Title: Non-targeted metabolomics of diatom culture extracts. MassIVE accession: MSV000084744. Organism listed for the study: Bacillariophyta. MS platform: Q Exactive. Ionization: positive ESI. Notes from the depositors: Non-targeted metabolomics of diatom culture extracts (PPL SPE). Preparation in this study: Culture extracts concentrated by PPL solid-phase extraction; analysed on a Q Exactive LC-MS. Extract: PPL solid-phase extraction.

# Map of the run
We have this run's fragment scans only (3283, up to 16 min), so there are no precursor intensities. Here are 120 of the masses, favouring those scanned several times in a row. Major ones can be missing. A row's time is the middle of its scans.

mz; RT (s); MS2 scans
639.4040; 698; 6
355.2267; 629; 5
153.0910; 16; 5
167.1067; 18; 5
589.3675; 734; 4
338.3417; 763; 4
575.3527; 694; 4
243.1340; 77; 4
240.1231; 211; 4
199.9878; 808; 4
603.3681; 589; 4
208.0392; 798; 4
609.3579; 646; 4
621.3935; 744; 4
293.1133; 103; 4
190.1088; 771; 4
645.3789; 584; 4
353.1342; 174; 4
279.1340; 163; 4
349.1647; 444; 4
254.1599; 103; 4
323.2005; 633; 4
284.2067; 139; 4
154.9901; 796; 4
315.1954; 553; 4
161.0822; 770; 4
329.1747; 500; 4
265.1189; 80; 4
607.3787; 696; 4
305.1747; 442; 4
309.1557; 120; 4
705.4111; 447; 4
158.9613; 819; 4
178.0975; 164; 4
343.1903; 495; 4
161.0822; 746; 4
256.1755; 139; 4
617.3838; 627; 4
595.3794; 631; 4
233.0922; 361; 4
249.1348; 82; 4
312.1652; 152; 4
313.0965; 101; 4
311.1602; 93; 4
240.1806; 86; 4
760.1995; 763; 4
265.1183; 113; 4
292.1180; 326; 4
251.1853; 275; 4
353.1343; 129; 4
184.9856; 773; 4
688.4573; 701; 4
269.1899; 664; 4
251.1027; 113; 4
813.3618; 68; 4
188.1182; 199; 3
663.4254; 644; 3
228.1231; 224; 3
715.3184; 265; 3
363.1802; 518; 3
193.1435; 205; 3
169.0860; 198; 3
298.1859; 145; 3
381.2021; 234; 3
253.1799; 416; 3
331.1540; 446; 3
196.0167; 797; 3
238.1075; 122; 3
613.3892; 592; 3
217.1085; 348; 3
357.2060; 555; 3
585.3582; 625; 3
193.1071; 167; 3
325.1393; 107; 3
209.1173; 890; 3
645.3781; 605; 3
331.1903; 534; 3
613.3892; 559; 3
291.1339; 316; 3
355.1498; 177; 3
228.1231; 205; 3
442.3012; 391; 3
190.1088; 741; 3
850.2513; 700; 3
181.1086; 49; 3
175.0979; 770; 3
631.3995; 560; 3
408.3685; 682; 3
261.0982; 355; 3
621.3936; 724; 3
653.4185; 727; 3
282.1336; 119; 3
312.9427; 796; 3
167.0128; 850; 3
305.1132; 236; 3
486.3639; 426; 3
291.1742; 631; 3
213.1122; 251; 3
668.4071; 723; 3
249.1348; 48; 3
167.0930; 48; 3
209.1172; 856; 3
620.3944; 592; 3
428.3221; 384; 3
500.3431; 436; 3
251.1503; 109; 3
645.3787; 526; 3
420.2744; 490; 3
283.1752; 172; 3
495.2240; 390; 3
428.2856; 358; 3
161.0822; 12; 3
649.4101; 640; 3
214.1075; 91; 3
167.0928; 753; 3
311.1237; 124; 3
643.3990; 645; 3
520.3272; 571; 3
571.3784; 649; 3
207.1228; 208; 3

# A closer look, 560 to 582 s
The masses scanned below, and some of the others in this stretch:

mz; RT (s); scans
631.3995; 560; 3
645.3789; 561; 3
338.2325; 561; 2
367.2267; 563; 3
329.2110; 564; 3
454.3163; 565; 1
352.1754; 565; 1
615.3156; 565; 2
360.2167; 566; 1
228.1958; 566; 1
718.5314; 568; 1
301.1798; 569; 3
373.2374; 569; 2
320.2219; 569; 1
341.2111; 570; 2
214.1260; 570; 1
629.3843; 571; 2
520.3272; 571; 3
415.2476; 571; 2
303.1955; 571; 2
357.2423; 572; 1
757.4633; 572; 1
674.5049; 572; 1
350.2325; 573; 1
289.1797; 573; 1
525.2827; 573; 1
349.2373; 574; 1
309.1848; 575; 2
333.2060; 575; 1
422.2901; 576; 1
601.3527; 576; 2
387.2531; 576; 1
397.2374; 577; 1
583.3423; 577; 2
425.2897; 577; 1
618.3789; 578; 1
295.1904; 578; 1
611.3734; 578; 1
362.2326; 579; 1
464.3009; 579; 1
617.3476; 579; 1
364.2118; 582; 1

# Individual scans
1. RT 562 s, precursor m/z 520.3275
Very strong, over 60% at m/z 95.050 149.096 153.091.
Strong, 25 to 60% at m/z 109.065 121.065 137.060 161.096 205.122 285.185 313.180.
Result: C29H46NO7+; most likely C29H42O7 as [M+NH4]+. No structure assigned. Estimated probability 0.93.
Possible structures for C29H42O7 [M+NH4]+ (probability): 3beta-Methoxy-2,3-dihydrowithaferin A, COC1CC(=O)C2(C)C3CCC4(C)C(C(C)C5CC(C)=C(CO)C(=O)O5)CCC4C3CC3OC32C1O (0.09); Spirofungin A, CC(C=CC(O)C(C)C=CC(=O)O)=CCC1OC2(CCC(C)C(C=CC(C)=CC(=O)O)O2)CCC1C (0.06); other (0.85)
Annotated peaks: 313.180: C20H25O3+; 285.185: C19H25O2+; 205.122: C13H17O2+; 161.096: C11H13O+; 153.091: C9H13O2+; 137.060: C8H9O2+; 121.065: C8H9O+; 109.065: C7H9O+; 95.050: C6H7O+

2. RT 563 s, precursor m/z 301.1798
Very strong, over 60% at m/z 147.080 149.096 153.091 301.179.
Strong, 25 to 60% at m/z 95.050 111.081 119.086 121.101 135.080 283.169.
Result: Ion formula C19H25O3+; adduct and structure open. Estimated probability 1.00.
Annotated peaks: 301.179: precursor; 283.169: C19H23O2+ (H2O lost); 153.091: C9H13O2+; 147.080: C10H11O+; 119.086: C9H11+; 111.081: C7H11O+; 95.050: C6H7O+

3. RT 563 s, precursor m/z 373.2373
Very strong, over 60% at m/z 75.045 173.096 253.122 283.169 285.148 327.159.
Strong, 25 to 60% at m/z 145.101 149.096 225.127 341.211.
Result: Tentative composition C23H33O4+. Estimated probability 0.84.
Annotated peaks: 341.211: C22H29O3+ (CH4O lost); 285.148: C18H21O3+ (C5H12O lost); 283.169: C19H23O2+ (C4H10O2 lost); 225.127: C16H17O+; 173.096: C12H13O+; 75.045: C3H7O2+

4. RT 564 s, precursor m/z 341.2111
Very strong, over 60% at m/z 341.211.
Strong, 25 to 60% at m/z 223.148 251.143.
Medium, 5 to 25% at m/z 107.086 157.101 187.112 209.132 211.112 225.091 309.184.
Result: Ion formula C22H29O3+; adduct and structure open. Estimated probability 1.00.
Annotated peaks: 341.211: precursor; 309.184: C21H25O2+ (CH4O lost); 251.143: C18H19O+ (C4H10O2 lost); 225.091: C15H13O2+; 223.148: C17H19+; 211.112: C15H15O+; 209.132: C16H17+; 187.112: C13H15O+; 157.101: C12H13+; 107.086: C8H11+

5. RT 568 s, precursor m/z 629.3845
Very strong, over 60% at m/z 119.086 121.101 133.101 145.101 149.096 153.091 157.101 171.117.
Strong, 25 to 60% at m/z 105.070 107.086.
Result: C40H53O6+; most likely C40H52O6 as [M+H]+. No structure assigned. Estimated probability 0.93. Likely class: Prenol lipids.
Annotated peaks: 171.117: C13H15+; 157.101: C12H13+; 153.091: C9H13O2+; 119.086: C9H11+; 107.086: C8H11+; 105.070: C8H9+

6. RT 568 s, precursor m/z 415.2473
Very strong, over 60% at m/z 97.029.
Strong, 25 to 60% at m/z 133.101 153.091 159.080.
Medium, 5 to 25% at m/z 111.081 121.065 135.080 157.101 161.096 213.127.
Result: C25H35O5+; most likely C25H34O5 as [M+H]+. No structure assigned. Estimated probability 0.86.
Annotated peaks: 213.127: C15H17O+; 161.096: C11H13O+; 159.080: C11H11O+; 157.101: C12H13+; 153.091: C9H13O2+; 121.065: C8H9O+; 111.081: C7H11O+; 97.029: C5H5O2+

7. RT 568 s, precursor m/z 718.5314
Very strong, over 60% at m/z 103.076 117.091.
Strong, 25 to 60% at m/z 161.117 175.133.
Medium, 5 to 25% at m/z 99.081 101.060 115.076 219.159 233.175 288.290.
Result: C35H76NO13+; most likely C35H72O13 as [M+NH4]+. No structure assigned. Estimated probability 0.88.
Possible structures for C35H72O13 [M+NH4]+ (probability): CC(O)COC(C)COC(C)COC(C)COC(C)COC(C)COC(C)COC(C)COC(C)COC(C)COC(C)COCCO (in silico) (0.13); CC(CO)OCC(C)OCC(C)OCC(C)OCC(C)OCC(C)OCC(C)OCC(C)OCC(C)OCC(C)OCC(C)OCCO (in silico) (0.05); other (0.82)
Annotated peaks: 288.290: C17H38NO2+; 233.175: C12H25O4+; 219.159: C11H23O4+; 175.133: C9H19O3+; 161.117: C8H17O3+; 117.091: C6H13O2+; 115.076: C6H11O2+; 103.076: C5H11O2+; 101.060: C5H9O2+; 99.081: C6H11O+

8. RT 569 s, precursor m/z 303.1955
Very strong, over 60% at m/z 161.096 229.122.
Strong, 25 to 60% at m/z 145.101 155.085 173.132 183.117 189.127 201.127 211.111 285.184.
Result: Ion formula C19H27O3+; adduct and structure open. Estimated probability 1.00.
Annotated peaks: 285.184: C19H25O2+ (H2O lost); 229.122: C15H17O2+ (C4H10O lost); 201.127: C14H17O+; 189.127: C13H17O+; 183.117: C14H15+; 173.132: C13H17+; 161.096: C11H13O+; 155.085: C12H11+

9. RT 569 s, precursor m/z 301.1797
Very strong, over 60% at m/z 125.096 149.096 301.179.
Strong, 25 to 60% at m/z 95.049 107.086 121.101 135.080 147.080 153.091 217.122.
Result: Ion formula C19H25O3+; adduct and structure open. Estimated probability 1.00.
Annotated peaks: 301.179: precursor; 217.122: C14H17O2+ (C5H8O lost); 153.091: C9H13O2+; 147.080: C10H11O+; 125.096: C8H13O+; 107.086: C8H11+; 95.049: C6H7O+

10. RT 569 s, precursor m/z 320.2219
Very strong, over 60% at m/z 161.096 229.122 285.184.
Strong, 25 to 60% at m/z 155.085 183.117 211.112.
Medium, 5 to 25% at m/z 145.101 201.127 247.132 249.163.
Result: C19H30NO3+; most likely C19H26O3 as [M+NH4]+. No structure assigned. Estimated probability 0.99.
Annotated peaks: 285.184: C19H25O2+ (H2O + NH3 lost); 249.163: C19H21+; 247.132: C15H19O3+ (C4H11N lost); 201.127: C14H17O+; 161.096: C11H13O+; 155.085: C12H11+

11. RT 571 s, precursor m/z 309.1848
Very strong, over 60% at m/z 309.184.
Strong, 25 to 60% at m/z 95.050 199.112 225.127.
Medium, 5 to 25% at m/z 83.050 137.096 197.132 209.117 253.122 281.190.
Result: Ion formula C21H25O2+; adduct and structure open. Estimated probability 0.99.
Annotated peaks: 309.184: precursor; 281.190: C20H25O+ (CO lost); 253.122: C17H17O2+ (C4H8 lost); 225.127: C16H17O+ (C5H8O lost); 199.112: C14H15O+; 197.132: C15H17+; 137.096: C9H13O+; 95.050: C6H7O+; 83.050: C5H7O+

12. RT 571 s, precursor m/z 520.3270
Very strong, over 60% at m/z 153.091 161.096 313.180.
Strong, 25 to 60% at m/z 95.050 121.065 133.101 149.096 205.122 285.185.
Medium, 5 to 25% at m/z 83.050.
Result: C29H46NO7+; most likely C29H42O7 as [M+NH4]+. No structure assigned. Estimated probability 0.94.
Possible structures for C29H42O7 [M+NH4]+ (probability): 3beta-Methoxy-2,3-dihydrowithaferin A, COC1CC(=O)C2(C)C3CCC4(C)C(C(C)C5CC(C)=C(CO)C(=O)O5)CCC4C3CC3OC32C1O (0.10); Spirofungin A, CC(C=CC(O)C(C)C=CC(=O)O)=CCC1OC2(CCC(C)C(C=CC(C)=CC(=O)O)O2)CCC1C (0.06); other (0.84)
Annotated peaks: 313.180: C20H25O3+; 285.185: C19H25O2+; 205.122: C13H17O2+; 161.096: C11H13O+; 153.091: C9H13O2+; 121.065: C8H9O+; 95.050: C6H7O+; 83.050: C5H7O+

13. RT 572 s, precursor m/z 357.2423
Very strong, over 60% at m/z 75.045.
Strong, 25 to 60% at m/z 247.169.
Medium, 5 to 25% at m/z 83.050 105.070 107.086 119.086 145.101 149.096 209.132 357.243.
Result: Ion formula C23H33O3+; adduct and structure open. Estimated probability 0.97.
Annotated peaks: 357.243: precursor; 247.169: C16H23O2+; 209.132: C16H17+; 119.086: C9H11+; 107.086: C8H11+; 105.070: C8H9+; 83.050: C5H7O+; 75.045: C3H7O2+

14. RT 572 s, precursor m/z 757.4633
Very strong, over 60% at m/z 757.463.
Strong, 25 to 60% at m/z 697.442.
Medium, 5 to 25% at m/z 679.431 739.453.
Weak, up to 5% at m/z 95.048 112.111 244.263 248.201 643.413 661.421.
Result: C42H65N2O10+; most likely C42H64N2O10 as [M+H]+. No structure assigned. Estimated probability 0.71.
Possible structures for C42H64N2O10 [M+H]+ (probability): CNCCNCC1(O)C2OC(=O)C=C2C2C(CC3(O)C2(C)CCC2C3(O)CC3CC(C(C)C4CCCC4)CCC4C(O)CCC2(C=O)C34OC(C)=O)C1O (in silico) (0.05); CNCCNCC1(O)C2OC(=O)C=C2C2C(CC3(OC(C)=O)C2(C)CCC2C3(O)CC3CC(C(C)C4CCCC4)CCC4C(O)CCC2(C=O)C34O)C1O (in silico) (0.03); CNCCNCC1(O)C2OC(=O)C=C2C2C(CC3(O)C2(C)CCC2C3(O)CC3CC(C(C)C4CCCC4)CCC4C(OC(C)=O)CCC2(C=O)C34O)C1O (in silico) (0.03); other (0.89)
Annotated peaks: 757.463: precursor; 739.453: C42H63N2O9+ (H2O lost); 697.442: C40H61N2O8+ (C2H4O2 lost); 679.431: C40H59N2O7+ (C2H6O3 lost); 661.421: C40H57N2O6+; 248.201: C16H26NO+; 244.263: C15H34NO+

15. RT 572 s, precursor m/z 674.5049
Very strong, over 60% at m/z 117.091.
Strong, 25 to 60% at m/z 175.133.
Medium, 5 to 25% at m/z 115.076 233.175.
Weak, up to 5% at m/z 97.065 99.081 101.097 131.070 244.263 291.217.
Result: [M+NH4]+ of C33H68O12, probably PPG (11), CC(O)COC(C)COC(C)COC(C)COC(C)COC(C)COC(C)COC(C)COC(C)COC(C)COC(C)CO. Estimated probability 0.71.
Possible structures for C33H68O12 [M+NH4]+ (probability): PPG (11), CC(O)COC(C)COC(C)COC(C)COC(C)COC(C)COC(C)COC(C)COC(C)COC(C)COC(C)CO (0.71); other (0.29)
Annotated peaks: 233.175: C12H25O4+; 175.133: C9H19O3+; 117.091: C6H13O2+; 115.076: C6H11O2+; 101.097: C6H13O+; 99.081: C6H11O+

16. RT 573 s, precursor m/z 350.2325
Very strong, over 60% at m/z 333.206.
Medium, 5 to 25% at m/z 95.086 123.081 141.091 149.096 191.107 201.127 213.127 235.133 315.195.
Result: C20H32NO4+; most likely C20H28O4 as [M+NH4]+. No structure assigned. Estimated probability 0.99.
Annotated peaks: 333.206: C20H29O4+ (NH3 lost); 315.195: C20H27O3+ (H2O + NH3 lost); 235.133: C14H19O3+; 201.127: C14H17O+; 191.107: C12H15O2+; 141.091: C8H13O2+; 95.086: C7H11+

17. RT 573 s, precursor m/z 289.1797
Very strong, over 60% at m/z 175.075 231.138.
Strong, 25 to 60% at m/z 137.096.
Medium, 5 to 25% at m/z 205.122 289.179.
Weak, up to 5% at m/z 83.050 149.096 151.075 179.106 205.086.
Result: Ion formula C18H25O3+; adduct and structure open. Estimated probability 1.00.
Annotated peaks: 289.179: precursor; 231.138: C15H19O2+ (C3H6O lost); 205.122: C13H17O2+ (C5H8O lost); 175.075: C11H11O2+; 137.096: C9H13O+

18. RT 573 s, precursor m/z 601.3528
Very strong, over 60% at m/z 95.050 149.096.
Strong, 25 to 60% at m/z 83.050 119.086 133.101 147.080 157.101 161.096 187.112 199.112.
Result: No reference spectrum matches. Tentative formulas, best first: C38H49O6+, score 0.75. If right, neutral C38H48O6, [M+H]+. If C38H49O6+: assigned ions: 199.112 C14H15O+, 187.112 C13H15O+, 161.096 C11H13O+, 157.101 C12H13+, 147.080 C10H11O+, 119.086 C9H11+, 95.050 C6H7O+, 83.050 C5H7O+.

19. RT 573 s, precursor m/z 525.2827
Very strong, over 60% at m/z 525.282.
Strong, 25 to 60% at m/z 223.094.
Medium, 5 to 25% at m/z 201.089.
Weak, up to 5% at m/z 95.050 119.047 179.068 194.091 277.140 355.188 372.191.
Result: Appears at about the same time as scan 1, and the two masses fit one molecule, C29H42O7, as [M+NH4]+ there and [M+Na]+ here. So this ion is probably C29H42NaO7+.
Annotated peaks: 525.282: precursor; 372.191: C20H29NaO5+•; 355.188: C20H28NaO4+; 223.094: C10H16NaO4+; 201.089: C11H14NaO2+; 179.068: C8H12NaO3+; 119.047: C6H8NaO+; 95.050: C6H7O+

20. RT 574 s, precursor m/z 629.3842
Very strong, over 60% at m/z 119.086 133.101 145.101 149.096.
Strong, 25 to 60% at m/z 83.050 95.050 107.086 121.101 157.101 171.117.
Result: C40H53O6+; most likely C40H52O6 as [M+H]+. No structure assigned. Estimated probability 0.93.
Annotated peaks: 171.117: C13H15+; 157.101: C12H13+; 119.086: C9H11+; 107.086: C8H11+; 95.050: C6H7O+; 83.050: C5H7O+

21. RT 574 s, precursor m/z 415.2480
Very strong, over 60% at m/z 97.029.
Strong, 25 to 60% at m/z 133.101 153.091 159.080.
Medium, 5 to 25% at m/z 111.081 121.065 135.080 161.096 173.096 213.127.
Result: Ion formula C25H35O5+; adduct and structure open. Estimated probability 0.98.
Annotated peaks: 213.127: C15H17O+; 173.096: C12H13O+; 161.096: C11H13O+; 159.080: C11H11O+; 153.091: C9H13O2+; 121.065: C8H9O+; 111.081: C7H11O+; 97.029: C5H5O2+

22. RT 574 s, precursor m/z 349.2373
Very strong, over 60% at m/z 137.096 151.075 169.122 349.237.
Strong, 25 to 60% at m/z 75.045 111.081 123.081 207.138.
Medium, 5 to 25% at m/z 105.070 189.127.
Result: Ion formula C21H33O4+; adduct and structure open. Estimated probability 1.00.
Annotated peaks: 349.237: precursor; 207.138: C13H19O2+; 189.127: C13H17O+; 169.122: C10H17O2+; 151.075: C9H11O2+; 137.096: C9H13O+; 111.081: C7H11O+; 105.070: C8H9+; 75.045: C3H7O2+

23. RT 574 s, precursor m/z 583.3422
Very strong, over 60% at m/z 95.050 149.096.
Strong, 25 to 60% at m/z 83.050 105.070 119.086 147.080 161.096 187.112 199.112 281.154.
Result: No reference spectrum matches. Tentative formulas, best first: C38H47O5+, score 0.73. If C38H47O5+: assigned ions: 281.154 C19H21O2+, 199.112 C14H15O+, 187.112 C13H15O+, 161.096 C11H13O+, 147.080 C10H11O+, 119.086 C9H11+, 105.070 C8H9+, 95.050 C6H7O+, 83.050 C5H7O+.

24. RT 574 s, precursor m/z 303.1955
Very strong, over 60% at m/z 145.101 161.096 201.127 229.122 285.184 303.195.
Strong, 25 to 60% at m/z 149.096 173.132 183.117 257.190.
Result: Ion formula C19H27O3+; adduct and structure open. Estimated probability 1.00.
Annotated peaks: 303.195: precursor; 285.184: C19H25O2+ (H2O lost); 257.190: C18H25O+ (CH2O2 lost); 229.122: C15H17O2+ (C4H10O lost); 201.127: C14H17O+; 183.117: C14H15+; 173.132: C13H17+; 161.096: C11H13O+

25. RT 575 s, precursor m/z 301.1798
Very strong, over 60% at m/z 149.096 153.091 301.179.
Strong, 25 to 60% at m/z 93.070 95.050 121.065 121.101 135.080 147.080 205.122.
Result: Ion formula C19H25O3+; adduct and structure open. Estimated probability 1.00.
Annotated peaks: 301.179: precursor; 205.122: C13H17O2+ (C6H8O lost); 153.091: C9H13O2+; 147.080: C10H11O+; 121.065: C8H9O+; 95.050: C6H7O+; 93.070: C7H9+

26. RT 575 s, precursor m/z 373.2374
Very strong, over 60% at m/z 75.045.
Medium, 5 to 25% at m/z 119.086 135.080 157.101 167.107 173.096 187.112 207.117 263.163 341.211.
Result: Ion formula C23H33O4+; adduct and structure open. Estimated probability 0.97.
Annotated peaks: 341.211: C22H29O3+ (CH4O lost); 187.112: C13H15O+; 173.096: C12H13O+; 167.107: C10H15O2+; 157.101: C12H13+; 119.086: C9H11+; 75.045: C3H7O2+

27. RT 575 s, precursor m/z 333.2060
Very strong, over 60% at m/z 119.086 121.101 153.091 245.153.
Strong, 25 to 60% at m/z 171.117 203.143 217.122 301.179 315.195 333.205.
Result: Appears at about the same time as scan 16, and the two masses fit one molecule, C20H28O4, as [M+NH4]+ there and [M+H]+ here. So this ion is probably C20H29O4+.
Annotated peaks: 333.205: precursor; 301.179: C19H25O3+ (CH4O lost); 245.153: C16H21O2+ (C4H8O2 lost); 217.122: C14H17O2+; 203.143: C14H19O+; 171.117: C13H15+; 153.091: C9H13O2+; 119.086: C9H11+

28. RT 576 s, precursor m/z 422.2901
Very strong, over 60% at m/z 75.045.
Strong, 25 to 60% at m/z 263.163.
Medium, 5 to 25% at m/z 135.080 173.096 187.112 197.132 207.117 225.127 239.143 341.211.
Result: C24H40NO5+; most likely C24H36O5 as [M+NH4]+. No structure assigned. Estimated probability 0.94.
Annotated peaks: 341.211: C22H29O3+; 225.127: C16H17O+; 207.117: C16H15+; 197.132: C15H17+; 187.112: C13H15O+; 173.096: C12H13O+; 75.045: C3H7O2+

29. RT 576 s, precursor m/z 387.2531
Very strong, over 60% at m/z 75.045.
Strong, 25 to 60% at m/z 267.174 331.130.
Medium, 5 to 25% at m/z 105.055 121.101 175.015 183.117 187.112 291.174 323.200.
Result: Ion formula C24H35O4+; adduct and structure open. Estimated probability 0.97.
Annotated peaks: 323.200: C22H27O2+; 291.174: C21H23O+; 267.174: C19H23O+; 187.112: C13H15O+; 183.117: C14H15+; 105.055: C4H9O3+; 75.045: C3H7O2+

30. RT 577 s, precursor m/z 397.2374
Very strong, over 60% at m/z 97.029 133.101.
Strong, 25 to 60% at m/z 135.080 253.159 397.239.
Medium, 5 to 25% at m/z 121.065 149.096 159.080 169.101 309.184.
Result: Ion formula C25H33O4+; adduct and structure open. Estimated probability 1.00.
Annotated peaks: 397.239: precursor; 253.159: C18H21O+; 169.101: C13H13+; 159.080: C11H11O+; 121.065: C8H9O+; 97.029: C5H5O2+

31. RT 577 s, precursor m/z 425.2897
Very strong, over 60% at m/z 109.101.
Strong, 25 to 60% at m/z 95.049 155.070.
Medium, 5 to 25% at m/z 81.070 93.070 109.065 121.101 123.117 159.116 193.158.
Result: Ion formula C24H41O6+; adduct and structure open. Estimated probability 1.00.
Annotated peaks: 193.158: C13H21O+; 159.116: C12H15+; 155.070: C8H11O3+; 123.117: C9H15+; 109.101: C8H13+; 109.065: C7H9O+; 95.049: C6H7O+; 93.070: C7H9+; 81.070: C6H9+

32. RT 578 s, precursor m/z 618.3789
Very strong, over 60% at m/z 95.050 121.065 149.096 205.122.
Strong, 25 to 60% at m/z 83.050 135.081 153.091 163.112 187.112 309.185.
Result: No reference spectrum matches. Formula: undetermined. Fragments with one fitting formula: 163.112 C11H15O+, 121.065 C8H9O+, 95.050 C6H7O+, 83.050 C5H7O+.

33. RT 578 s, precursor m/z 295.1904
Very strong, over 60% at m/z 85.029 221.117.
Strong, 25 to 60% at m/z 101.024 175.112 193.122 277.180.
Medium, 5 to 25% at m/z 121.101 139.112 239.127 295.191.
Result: C17H27O4+; most likely C17H26O4 as [M+H]+. No structure assigned. Estimated probability 0.84.
Annotated peaks: 295.191: precursor; 277.180: C17H25O3+ (H2O lost); 239.127: C13H19O4+ (C4H8 lost); 221.117: C13H17O3+ (C4H10O lost); 193.122: C12H17O2+; 175.112: C12H15O+; 139.112: C9H15O+; 101.024: C4H5O3+; 85.029: C4H5O2+

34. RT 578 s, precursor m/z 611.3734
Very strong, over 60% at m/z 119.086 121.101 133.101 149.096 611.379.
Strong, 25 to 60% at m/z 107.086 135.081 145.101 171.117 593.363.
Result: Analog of Astaxanthin (CC(C=CC=C(C)C=CC1C(C)C(=O)C(=O)CC1(C)C)=CC=CC=C(C)C=CC=C(C)C=CC1C(C)C(=O)C(=O)CC1(C)C); mass difference +13.9793, +O -H2. Likely C40H50O5, observed as [M+H]+. The scaffold is a hypothesis.
Annotated peaks: 611.379: precursor; 171.117: C13H15+; 119.086: C9H11+; 107.086: C8H11+

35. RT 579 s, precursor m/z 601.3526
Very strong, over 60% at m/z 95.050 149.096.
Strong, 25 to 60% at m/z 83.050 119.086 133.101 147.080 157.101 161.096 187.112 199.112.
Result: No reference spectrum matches. Tentative formulas, best first: C38H49O6+, score 0.76. If right, neutral C38H48O6, [M+H]+. If C38H49O6+: fragment formulas: 199.112 C14H15O+, 187.112 C13H15O+, 161.096 C11H13O+, 157.101 C12H13+, 147.080 C10H11O+, 119.086 C9H11+, 95.050 C6H7O+, 83.050 C5H7O+.

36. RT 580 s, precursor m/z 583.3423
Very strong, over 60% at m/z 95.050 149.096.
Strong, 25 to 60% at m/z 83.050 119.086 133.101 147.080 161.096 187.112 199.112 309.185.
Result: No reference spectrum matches. Tentative formulas, best first: C38H47O5+, score 0.69. If C38H47O5+: fragments: 309.185 C21H25O2+, 199.112 C14H15O+, 187.112 C13H15O+, 161.096 C11H13O+, 147.080 C10H11O+, 119.086 C9H11+, 95.050 C6H7O+, 83.050 C5H7O+.

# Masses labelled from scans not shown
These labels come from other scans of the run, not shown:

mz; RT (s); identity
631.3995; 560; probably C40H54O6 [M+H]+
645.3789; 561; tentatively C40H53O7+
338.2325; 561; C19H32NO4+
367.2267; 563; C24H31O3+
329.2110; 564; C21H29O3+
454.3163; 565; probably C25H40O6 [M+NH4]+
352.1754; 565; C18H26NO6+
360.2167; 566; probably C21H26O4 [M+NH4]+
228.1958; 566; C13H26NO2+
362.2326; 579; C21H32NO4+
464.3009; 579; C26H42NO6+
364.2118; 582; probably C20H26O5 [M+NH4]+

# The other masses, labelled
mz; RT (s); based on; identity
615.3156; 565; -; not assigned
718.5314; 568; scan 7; probably C35H72O13 [M+NH4]+
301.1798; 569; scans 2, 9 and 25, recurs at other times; C19H25O3+ (perhaps background, or a peak's tail)
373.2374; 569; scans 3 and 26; tentatively C23H33O4+
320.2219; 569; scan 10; probably C19H26O3 [M+NH4]+
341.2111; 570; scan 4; C22H29O3+
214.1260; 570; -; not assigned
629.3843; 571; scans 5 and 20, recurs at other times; probably C40H52O6 [M+H]+ (perhaps background, or a peak's tail)
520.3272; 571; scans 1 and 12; probably C29H42O7 [M+NH4]+
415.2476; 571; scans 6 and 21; probably C25H34O5 [M+H]+
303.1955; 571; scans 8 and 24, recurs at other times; C19H27O3+ (perhaps background, or a peak's tail)
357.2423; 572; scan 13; C23H33O3+
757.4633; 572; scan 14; probably C42H64N2O10 [M+H]+
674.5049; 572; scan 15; likely PPG (11), C33H68O12 [M+NH4]+, usually a lab contaminant
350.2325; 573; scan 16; probably C20H28O4 [M+NH4]+
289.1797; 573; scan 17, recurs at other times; C18H25O3+ (perhaps background, or a peak's tail)
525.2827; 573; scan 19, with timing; probably [M+Na]+ of the molecule that gives 520.3272 (C29H42O7)
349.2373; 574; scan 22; C21H33O4+
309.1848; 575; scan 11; C21H25O2+
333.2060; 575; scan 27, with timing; probably [M+H]+ of the molecule that gives 350.2325 (C20H28O4)
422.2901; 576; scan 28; probably C24H36O5 [M+NH4]+
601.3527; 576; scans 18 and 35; not assigned
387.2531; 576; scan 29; C24H35O4+
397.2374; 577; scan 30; C25H33O4+
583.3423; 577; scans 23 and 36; not assigned
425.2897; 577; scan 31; C24H41O6+
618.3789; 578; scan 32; not assigned
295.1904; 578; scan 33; probably C17H26O4 [M+H]+
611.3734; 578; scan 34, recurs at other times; probably C40H50O5 [M+H]+ (perhaps background, or a peak's tail)
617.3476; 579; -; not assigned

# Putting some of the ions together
- At 571 s, 2 masses probably come from one molecule, C29H42O7: 520.3272 [M+NH4]+ and 525.2827 [M+Na]+.
- At 573 s, 2 masses probably come from one molecule, C20H28O4: 350.2325 [M+NH4]+ and 333.2060 [M+H]+.